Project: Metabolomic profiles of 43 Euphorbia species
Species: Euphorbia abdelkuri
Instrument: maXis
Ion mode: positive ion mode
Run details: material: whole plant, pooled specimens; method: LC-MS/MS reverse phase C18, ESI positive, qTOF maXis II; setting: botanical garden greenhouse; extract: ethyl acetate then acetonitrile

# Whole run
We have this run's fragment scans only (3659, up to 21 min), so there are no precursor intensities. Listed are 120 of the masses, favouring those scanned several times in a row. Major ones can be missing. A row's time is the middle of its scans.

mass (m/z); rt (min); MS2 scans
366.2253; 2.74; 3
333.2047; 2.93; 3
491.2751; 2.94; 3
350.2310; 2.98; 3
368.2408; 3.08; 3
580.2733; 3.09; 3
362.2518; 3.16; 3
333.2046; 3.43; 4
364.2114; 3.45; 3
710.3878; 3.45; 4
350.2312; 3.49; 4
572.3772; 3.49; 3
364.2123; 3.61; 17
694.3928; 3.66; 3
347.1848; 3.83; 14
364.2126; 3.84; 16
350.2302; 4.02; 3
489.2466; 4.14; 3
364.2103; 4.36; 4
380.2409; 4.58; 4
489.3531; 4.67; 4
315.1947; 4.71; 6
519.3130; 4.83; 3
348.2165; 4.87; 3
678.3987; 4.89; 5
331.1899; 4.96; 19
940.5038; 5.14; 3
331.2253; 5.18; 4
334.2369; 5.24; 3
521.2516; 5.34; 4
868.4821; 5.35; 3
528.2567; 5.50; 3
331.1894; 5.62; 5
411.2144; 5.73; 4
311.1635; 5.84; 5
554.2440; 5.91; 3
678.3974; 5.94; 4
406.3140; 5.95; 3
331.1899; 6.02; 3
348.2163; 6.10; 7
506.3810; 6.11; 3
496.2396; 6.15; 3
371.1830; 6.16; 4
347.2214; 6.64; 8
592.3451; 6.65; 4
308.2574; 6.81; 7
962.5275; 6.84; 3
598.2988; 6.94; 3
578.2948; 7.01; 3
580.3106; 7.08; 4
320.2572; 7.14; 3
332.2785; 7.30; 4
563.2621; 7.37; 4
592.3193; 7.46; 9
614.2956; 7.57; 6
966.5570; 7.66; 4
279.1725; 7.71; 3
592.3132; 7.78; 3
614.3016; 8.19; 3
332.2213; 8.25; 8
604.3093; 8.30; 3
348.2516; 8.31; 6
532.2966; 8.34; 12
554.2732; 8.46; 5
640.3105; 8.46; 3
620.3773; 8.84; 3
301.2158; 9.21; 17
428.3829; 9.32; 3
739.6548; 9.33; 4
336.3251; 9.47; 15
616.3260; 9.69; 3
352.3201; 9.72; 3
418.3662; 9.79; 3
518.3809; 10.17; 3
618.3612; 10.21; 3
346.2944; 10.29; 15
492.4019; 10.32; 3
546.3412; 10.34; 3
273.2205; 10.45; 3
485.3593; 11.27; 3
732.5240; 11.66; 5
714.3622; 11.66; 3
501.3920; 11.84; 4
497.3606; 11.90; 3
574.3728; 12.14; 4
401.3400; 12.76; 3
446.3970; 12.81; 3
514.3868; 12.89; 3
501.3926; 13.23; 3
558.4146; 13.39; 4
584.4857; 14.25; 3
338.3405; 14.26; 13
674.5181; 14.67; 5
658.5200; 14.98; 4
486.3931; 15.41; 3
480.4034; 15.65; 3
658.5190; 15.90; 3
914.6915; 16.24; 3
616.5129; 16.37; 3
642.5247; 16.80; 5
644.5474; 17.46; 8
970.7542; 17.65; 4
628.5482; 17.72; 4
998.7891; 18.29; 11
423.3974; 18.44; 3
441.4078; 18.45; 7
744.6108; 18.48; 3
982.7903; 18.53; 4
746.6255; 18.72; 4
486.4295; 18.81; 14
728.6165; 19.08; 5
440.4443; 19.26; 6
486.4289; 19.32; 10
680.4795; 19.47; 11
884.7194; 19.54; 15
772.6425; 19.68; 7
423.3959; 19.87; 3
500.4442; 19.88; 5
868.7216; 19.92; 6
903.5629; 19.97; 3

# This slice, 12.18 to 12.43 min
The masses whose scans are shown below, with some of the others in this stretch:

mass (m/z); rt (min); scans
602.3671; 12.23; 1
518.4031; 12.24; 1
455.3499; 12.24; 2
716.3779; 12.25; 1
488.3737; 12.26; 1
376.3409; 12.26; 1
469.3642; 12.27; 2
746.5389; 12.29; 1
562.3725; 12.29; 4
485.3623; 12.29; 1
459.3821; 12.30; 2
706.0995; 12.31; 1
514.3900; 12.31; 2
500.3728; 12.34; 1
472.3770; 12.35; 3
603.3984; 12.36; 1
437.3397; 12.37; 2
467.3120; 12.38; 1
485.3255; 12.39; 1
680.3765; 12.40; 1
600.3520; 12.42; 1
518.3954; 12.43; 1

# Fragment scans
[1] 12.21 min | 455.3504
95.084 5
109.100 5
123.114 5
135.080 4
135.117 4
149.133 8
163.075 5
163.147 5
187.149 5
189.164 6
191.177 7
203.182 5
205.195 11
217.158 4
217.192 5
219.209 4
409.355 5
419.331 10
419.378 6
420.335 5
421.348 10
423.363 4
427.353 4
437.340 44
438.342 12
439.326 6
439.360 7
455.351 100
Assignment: Composition C30H47O3+; not identified further. This ion alone may not settle the call.

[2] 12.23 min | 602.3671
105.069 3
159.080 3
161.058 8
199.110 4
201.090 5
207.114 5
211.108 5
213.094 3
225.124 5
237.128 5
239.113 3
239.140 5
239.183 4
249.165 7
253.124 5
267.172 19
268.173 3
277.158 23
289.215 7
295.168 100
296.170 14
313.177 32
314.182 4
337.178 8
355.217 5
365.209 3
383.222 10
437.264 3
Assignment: Likely formula C34H48O8 ([M+NH4]+, ion C34H52NO8+). Confidence 0.93. Likely class: Prenol lipids.
Peaks:
161.058 C10H9O2+
199.110 C14H15O+
201.090 C13H13O2+
267.172 C19H23O+
277.158 C20H21O+
289.215 C19H29O2+
295.168 C20H23O2+
313.177 C20H25O3+
337.178 C22H25O3+

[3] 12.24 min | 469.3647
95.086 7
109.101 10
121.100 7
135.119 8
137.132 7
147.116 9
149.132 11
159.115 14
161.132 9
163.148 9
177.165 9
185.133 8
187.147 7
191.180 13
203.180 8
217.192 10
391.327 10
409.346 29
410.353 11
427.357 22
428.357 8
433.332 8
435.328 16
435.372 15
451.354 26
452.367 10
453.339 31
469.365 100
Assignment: Composition C31H49O3+; not identified further.

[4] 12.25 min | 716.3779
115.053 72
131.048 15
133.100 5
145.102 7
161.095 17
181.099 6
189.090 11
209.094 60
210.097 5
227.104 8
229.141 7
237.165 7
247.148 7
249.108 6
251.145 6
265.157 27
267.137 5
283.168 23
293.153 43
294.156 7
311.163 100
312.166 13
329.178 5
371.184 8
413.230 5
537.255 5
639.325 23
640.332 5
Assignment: Likely formula C42H50O9 ([M+NH4]+, ion C42H54NO9+). Confidence 0.78.
Peaks:
115.053 C9H7+
131.048 C9H7O+
133.100 C10H13+
161.095 C11H13O+
181.099 C14H13+
189.090 C12H13O2+
209.094 C15H13O+
227.104 C15H15O2+
229.141 C12H21O4+
265.157 C19H21O+
267.137 C18H19O2+
283.168 C19H23O2+
311.163 C20H23O3+
329.178 C13H29O9+
371.184 C22H27O5+
413.230 C25H33O5+
639.325 C40H47O7+ loss of C2H7NO2

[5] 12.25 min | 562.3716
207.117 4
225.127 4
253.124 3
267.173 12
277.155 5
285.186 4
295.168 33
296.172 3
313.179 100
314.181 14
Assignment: Tentative composition C32H52NO7+. The call may need more than this one scan.

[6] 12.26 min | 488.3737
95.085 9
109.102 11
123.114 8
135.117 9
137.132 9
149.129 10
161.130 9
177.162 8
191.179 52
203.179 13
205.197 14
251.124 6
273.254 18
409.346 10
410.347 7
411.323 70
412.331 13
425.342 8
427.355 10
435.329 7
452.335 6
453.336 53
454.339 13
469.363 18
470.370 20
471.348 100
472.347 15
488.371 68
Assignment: Tentative composition C30H50NO4+. A better scan would help confirm this.

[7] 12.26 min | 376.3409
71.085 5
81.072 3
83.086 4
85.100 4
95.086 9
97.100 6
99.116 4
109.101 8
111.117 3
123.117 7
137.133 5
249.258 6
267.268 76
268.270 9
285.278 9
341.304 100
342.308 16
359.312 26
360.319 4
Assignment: Tentatively the lipid MG 18:0 (C21H42O4, [M+NH4]+). A better scan would help confirm this. Confidence 0.61.
Peaks:
71.085 C5H11+
85.100 C6H13+
97.100 C7H13+
109.101 C8H13+
123.117 C9H15+
341.304 C21H41O3+ loss of H2O + NH3
359.312 C21H43O4+ loss of NH3

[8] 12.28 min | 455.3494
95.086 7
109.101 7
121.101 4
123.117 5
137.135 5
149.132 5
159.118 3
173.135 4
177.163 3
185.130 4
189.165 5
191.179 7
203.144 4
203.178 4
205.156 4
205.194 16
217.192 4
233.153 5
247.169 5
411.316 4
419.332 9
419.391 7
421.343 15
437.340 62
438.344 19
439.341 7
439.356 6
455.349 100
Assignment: Tentative composition C30H47O3+. This ion alone may not settle the call. Confidence 0.89.
Peaks:
109.101 C8H13+
123.117 C9H15+
177.163 C13H21+
203.178 C15H23+
205.194 C15H25+
437.340 C30H45O2+ loss of H2O
455.349 C30H47O3+ precursor

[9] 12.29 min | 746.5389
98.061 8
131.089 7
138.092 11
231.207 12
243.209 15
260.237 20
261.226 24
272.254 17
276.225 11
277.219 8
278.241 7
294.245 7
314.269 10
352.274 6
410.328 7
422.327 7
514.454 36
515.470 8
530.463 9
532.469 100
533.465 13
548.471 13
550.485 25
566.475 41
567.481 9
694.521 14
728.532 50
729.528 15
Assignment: Mass differences fit C6H12O6 to 566.475.

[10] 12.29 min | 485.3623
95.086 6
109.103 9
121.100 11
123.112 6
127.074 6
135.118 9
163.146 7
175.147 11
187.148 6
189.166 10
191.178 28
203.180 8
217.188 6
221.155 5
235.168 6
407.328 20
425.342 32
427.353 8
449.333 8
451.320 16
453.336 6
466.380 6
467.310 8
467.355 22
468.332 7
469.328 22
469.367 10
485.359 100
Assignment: Mass differences fit CH4O to 453.336, C2H4O2 to 425.342.

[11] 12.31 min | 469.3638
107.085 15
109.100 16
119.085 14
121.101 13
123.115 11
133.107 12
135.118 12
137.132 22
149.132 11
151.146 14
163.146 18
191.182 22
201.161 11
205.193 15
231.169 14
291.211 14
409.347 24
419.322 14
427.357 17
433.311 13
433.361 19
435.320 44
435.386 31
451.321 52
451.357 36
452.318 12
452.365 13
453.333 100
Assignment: Composition C31H49O3+; not identified further. A better scan would help confirm this.

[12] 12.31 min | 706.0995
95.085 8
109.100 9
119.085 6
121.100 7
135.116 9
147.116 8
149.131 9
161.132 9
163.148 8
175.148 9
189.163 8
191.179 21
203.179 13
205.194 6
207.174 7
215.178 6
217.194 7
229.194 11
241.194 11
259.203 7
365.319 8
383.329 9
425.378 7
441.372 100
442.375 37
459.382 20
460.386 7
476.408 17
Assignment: Fragments with one fitting formula: 163.148 C12H19+, 147.116 C11H15+, 135.116 C10H15+, 119.085 C9H11+, 109.100 C8H13+, 95.085 C7H11+.

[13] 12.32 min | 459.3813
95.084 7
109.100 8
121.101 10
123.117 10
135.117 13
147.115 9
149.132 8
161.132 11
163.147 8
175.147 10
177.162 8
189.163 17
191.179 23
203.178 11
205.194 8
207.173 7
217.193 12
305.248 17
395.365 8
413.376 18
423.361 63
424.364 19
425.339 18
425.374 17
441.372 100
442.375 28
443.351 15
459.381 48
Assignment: Composition C30H51O3+; not identified further. Confidence 1.00.
Peaks:
95.084 C7H11+
109.100 C8H13+
135.117 C10H15+
147.115 C11H15+
161.132 C12H17+
163.147 C12H19+
175.147 C13H19+
177.162 C13H21+
189.163 C14H21+
203.178 C15H23+
205.194 C15H25+
207.173 C14H23O+
217.193 C16H25+
395.365 C29H47+ loss of CH2O2 + H2O
413.376 C29H49O+ loss of CH2O2
423.361 C30H47O+ loss of 2 H2O
425.339 C29H45O2+
441.372 C30H49O2+ loss of H2O
443.351 C29H47O3+ loss of CH4
459.381 C30H51O3+ precursor

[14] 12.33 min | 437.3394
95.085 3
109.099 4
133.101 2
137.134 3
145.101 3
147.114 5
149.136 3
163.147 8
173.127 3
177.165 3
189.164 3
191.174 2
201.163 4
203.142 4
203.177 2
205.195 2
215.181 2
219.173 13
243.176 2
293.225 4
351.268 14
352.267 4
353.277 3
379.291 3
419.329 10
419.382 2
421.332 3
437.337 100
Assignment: Composition C30H45O2+; not identified further.

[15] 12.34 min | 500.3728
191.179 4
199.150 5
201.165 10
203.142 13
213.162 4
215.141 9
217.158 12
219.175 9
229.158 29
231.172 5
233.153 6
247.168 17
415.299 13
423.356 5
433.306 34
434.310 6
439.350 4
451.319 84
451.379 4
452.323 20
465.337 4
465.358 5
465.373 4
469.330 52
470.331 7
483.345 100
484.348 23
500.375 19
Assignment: Mass differences fit NH3 to 483.345, CH5N to 469.330.

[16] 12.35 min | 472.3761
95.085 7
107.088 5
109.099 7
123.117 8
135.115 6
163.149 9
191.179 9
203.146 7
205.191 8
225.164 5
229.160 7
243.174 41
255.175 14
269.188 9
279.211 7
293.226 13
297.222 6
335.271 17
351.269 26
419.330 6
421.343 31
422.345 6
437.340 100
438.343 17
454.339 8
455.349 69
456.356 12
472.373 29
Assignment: Likely formula C30H46O3 ([M+NH4]+, ion C30H50NO3+). Confidence 0.96.
Peaks:
95.085 C7H11+
109.099 C8H13+
243.174 C17H23O+
269.188 C19H25O+
419.330 C30H43O+ loss of 2 H2O + NH3
437.340 C30H45O2+ loss of H2O + NH3
455.349 C30H47O3+ loss of NH3
456.356 C30H48O3+•
472.373 C30H50NO3+ precursor

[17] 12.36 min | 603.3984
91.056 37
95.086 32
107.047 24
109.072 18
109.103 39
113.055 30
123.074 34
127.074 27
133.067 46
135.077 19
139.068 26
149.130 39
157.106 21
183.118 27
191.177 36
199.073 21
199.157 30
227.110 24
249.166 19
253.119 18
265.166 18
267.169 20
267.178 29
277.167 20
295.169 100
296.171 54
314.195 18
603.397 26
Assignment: Tentative composition C34H55N2O7+. This ion alone may not settle the call.

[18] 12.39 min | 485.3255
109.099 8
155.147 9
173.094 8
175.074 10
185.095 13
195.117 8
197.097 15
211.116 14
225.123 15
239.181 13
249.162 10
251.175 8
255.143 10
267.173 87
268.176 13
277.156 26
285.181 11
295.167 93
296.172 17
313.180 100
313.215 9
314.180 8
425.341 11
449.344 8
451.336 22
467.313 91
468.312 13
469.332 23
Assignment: Mass differences fit H2O to 467.313, H2S to 451.336.

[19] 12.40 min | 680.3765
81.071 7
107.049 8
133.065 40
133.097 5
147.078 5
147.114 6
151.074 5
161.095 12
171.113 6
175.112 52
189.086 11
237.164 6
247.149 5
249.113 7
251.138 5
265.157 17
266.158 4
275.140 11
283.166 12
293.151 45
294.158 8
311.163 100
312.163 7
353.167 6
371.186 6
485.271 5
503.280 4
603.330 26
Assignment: Likely formula C39H50O9 ([M+NH4]+, ion C39H54NO9+). Confidence 0.96. Likely class: Prenol lipids.
Peaks:
107.049 C7H7O+
151.074 C9H11O2+
161.095 C11H13O+
265.157 C19H21O+
266.158 C11H24NO6+
275.140 C20H19O+
293.151 C20H21O2+
311.163 C20H23O3+
485.271 C25H41O9+
603.330 C37H47O7+ loss of C2H7NO2

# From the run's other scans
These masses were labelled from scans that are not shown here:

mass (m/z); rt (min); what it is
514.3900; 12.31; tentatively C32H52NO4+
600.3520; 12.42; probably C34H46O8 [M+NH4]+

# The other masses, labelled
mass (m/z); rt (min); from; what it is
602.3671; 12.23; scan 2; probably C34H48O8 [M+NH4]+
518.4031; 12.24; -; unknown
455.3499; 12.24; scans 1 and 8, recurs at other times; probably C30H47O3+ (perhaps background, or a peak's tail)
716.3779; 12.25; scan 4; probably C42H50O9 [M+NH4]+
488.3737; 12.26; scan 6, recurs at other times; tentatively C30H50NO4+ (perhaps background, or a peak's tail)
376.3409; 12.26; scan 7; tentatively MG 18:0, C21H42O4 [M+NH4]+
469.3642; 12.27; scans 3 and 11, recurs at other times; probably C31H49O3+ (perhaps background, or a peak's tail)
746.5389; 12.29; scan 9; unknown
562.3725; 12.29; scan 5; tentatively C32H52NO7+
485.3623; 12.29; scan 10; unknown
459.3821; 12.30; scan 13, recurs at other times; C30H51O3+ (perhaps background, or a peak's tail)
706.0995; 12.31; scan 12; unknown
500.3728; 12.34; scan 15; unknown
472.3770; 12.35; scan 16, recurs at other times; probably C30H46O3 [M+NH4]+ (perhaps background, or a peak's tail)
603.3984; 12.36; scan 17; tentatively C34H55N2O7+
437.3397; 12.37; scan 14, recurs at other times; probably C30H45O2+ (perhaps background, or a peak's tail)
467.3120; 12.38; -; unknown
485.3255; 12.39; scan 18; unknown
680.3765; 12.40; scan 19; probably C39H50O9 [M+NH4]+
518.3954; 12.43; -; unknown